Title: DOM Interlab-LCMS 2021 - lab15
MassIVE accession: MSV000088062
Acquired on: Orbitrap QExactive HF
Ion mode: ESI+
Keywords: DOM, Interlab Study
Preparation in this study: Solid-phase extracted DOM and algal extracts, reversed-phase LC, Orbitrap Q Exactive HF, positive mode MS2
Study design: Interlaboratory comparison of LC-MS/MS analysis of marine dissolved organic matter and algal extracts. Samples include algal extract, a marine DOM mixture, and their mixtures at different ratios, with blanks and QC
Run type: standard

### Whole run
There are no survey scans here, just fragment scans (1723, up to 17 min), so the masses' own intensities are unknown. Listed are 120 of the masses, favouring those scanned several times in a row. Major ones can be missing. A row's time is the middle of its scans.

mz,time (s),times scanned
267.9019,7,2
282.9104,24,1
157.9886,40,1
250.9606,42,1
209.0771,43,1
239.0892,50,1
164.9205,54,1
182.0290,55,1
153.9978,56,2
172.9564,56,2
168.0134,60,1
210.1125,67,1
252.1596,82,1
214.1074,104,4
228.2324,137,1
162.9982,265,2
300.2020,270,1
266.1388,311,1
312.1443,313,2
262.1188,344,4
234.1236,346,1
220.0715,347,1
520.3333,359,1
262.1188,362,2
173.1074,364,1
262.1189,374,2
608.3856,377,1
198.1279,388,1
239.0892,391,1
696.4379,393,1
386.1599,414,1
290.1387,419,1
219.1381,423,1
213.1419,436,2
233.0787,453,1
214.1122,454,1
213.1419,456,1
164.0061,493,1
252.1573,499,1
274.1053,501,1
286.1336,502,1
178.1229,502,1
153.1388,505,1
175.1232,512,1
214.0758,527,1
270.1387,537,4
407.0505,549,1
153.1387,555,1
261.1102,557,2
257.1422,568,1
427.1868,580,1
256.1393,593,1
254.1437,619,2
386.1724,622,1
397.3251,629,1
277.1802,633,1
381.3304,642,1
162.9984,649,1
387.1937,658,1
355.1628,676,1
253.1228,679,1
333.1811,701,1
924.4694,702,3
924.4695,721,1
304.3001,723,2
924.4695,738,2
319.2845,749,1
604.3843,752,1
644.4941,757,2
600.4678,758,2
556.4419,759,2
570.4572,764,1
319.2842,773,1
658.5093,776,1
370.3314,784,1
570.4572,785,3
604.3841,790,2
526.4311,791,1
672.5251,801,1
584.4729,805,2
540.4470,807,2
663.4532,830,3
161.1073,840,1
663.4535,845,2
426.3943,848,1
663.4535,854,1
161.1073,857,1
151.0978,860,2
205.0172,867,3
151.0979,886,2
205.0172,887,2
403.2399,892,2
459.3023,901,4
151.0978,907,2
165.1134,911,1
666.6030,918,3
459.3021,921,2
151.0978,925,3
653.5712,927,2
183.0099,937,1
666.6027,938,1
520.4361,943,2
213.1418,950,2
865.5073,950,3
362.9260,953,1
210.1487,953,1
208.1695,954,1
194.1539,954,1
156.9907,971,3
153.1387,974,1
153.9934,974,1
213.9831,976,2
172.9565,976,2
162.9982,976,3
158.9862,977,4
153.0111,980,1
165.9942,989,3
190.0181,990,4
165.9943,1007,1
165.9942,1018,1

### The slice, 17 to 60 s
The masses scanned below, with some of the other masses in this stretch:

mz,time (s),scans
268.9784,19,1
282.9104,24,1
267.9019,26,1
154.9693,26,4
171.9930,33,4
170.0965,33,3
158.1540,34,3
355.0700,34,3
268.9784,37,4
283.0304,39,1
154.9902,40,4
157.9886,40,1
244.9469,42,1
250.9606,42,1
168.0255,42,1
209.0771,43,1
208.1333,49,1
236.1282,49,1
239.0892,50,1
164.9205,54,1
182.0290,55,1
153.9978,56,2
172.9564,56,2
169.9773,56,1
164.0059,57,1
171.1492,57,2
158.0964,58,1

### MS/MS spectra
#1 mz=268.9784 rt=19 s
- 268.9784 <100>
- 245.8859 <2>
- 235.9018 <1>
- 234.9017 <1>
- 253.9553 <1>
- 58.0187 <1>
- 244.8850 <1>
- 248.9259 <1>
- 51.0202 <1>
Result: Likely inorganic or metal-containing ion.

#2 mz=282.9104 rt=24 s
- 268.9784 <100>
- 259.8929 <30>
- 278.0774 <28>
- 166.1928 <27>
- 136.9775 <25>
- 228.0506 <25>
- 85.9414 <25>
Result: Likely inorganic or metal-containing ion.

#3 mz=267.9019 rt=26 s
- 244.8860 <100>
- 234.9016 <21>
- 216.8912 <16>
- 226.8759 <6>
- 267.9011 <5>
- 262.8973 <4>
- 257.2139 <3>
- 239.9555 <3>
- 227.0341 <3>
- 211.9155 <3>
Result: Likely inorganic or metal-containing ion.

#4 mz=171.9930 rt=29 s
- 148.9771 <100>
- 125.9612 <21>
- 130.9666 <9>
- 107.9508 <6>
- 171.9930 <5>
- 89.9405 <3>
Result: Likely inorganic or metal-containing ion.

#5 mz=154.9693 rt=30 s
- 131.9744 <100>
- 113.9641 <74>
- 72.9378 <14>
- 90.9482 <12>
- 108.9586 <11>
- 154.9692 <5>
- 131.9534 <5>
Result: Likely inorganic or metal-containing ion.

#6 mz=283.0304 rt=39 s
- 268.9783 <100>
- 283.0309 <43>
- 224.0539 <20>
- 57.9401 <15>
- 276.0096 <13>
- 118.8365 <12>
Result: Likely inorganic or metal-containing ion.

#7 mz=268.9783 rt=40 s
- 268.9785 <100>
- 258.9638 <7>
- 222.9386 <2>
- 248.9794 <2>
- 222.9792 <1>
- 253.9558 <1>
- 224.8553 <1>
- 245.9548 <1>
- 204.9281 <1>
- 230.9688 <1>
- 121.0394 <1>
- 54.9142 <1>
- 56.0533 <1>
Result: Likely inorganic or metal-containing ion.

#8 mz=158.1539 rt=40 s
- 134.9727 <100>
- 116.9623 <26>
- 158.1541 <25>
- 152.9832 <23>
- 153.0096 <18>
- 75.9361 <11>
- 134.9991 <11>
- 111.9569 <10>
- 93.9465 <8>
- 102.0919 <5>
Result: The ion is C9H20NO+. A better scan would help confirm this. Much of the strong signal is not assigned to this ion.

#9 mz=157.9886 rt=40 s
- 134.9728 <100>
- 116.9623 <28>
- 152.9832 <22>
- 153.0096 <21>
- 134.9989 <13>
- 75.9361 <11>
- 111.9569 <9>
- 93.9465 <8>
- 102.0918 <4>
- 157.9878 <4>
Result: Probably not a sample metabolite as such: calcium adduct ion, CaC5H5NONa+.

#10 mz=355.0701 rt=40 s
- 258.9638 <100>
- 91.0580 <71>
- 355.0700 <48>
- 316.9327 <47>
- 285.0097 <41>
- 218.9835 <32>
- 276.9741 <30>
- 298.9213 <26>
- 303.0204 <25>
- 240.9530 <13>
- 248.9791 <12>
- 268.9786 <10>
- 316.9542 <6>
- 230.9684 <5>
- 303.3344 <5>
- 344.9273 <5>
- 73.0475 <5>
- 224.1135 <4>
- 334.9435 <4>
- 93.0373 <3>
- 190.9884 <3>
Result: Likely inorganic or metal-containing ion.

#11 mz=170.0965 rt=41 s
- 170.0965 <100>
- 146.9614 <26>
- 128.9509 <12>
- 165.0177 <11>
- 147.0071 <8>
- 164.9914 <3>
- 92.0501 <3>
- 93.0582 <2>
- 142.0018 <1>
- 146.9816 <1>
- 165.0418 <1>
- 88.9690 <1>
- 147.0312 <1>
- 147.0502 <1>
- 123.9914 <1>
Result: Ion formula probably C12H12N+. A better scan would help confirm this.

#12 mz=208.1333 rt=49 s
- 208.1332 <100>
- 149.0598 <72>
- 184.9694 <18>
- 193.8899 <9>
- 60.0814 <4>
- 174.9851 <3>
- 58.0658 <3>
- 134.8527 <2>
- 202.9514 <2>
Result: Ion formula probably C12H18NO2+. This spectrum alone may not be enough to confirm it.
Structure candidates, most likely first:
- C[N+](C)(C)Cc1ccc(CC(=O)O)cc1 as [M]+ (in silico) 0.07
- Phenylalanine betaine, C[N+](C)(C)C(Cc1ccccc1)C(=O)[O-] as [M]+ 0.04
- not listed 0.89
Peak assignments:
- m/z 60.0814 C3H10N+
- m/z 149.0598 C9H9O2+ loss of C3H9N
- m/z 208.1332 C12H18NO2+ (precursor)

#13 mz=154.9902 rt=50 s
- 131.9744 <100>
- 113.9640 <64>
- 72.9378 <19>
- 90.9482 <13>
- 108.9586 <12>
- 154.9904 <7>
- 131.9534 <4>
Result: Likely inorganic or metal-containing ion.

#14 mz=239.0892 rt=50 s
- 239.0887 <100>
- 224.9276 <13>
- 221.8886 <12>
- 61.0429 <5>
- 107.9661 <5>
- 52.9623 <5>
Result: Ion formula probably C10H16NaO5+. This ion alone may not settle the call.

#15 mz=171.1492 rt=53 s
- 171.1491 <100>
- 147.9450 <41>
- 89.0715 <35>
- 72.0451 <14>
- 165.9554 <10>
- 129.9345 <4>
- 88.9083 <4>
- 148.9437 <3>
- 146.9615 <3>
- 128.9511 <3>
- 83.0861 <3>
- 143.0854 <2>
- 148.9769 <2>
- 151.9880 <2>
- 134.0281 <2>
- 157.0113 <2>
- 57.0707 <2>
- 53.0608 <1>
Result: C9H19N2O+; most likely C9H18N2O as [M+H]+. No structure assigned.

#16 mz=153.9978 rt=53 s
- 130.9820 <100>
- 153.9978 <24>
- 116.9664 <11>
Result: Likely inorganic or metal-containing ion.

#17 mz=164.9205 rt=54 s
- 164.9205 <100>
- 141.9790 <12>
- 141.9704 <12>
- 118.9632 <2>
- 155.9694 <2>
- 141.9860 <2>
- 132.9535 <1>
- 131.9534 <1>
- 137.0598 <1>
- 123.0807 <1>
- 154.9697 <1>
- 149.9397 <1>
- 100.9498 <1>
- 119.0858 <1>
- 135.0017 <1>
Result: Likely inorganic or metal-containing ion.

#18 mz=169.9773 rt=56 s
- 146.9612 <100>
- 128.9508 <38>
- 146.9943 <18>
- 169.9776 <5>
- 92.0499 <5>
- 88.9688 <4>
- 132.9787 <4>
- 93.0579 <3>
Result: Likely inorganic or metal-containing ion.

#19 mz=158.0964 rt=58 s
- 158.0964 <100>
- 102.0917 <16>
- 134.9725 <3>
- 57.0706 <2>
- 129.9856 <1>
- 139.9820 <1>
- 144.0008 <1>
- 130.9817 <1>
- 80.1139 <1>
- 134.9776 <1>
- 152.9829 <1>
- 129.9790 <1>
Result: By mass alone: 57.0706 C4H9+. Formula: undetermined. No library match.

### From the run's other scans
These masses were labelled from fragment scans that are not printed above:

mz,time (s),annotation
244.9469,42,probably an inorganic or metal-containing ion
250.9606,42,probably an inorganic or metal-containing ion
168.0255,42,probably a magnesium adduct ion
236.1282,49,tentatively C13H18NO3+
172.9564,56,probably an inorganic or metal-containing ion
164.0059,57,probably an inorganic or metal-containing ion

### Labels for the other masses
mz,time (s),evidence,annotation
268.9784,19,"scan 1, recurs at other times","probably an inorganic or metal-containing ion (perhaps background, or a peak's tail)"
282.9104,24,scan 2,probably an inorganic or metal-containing ion
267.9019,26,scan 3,probably an inorganic or metal-containing ion
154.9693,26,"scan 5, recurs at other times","probably an inorganic or metal-containing ion (perhaps background, or a peak's tail)"
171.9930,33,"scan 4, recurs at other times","probably an inorganic or metal-containing ion (perhaps background, or a peak's tail)"
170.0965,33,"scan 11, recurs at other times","tentatively C12H12N+ (perhaps background, or a peak's tail)"
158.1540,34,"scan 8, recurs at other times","probably C9H20NO+ (the spectrum may be mixed) (perhaps background, or a peak's tail)"
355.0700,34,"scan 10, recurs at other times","probably an inorganic or metal-containing ion (perhaps background, or a peak's tail)"
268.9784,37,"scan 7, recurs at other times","probably an inorganic or metal-containing ion (perhaps background, or a peak's tail)"
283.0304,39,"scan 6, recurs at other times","probably an inorganic or metal-containing ion (perhaps background, or a peak's tail)"
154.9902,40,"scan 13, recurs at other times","probably an inorganic or metal-containing ion (perhaps background, or a peak's tail)"
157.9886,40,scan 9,probably a calcium adduct ion
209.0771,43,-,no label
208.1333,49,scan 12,tentatively C12H18NO2+
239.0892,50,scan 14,tentatively C10H16NaO5+
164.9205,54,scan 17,probably an inorganic or metal-containing ion
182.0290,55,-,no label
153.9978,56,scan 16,probably an inorganic or metal-containing ion
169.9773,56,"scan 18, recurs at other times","probably an inorganic or metal-containing ion (perhaps background, or a peak's tail)"
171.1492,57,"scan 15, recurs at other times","probably C9H18N2O [M+H]+ (perhaps background, or a peak's tail)"
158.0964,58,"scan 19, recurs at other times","no label (perhaps background, or a peak's tail)"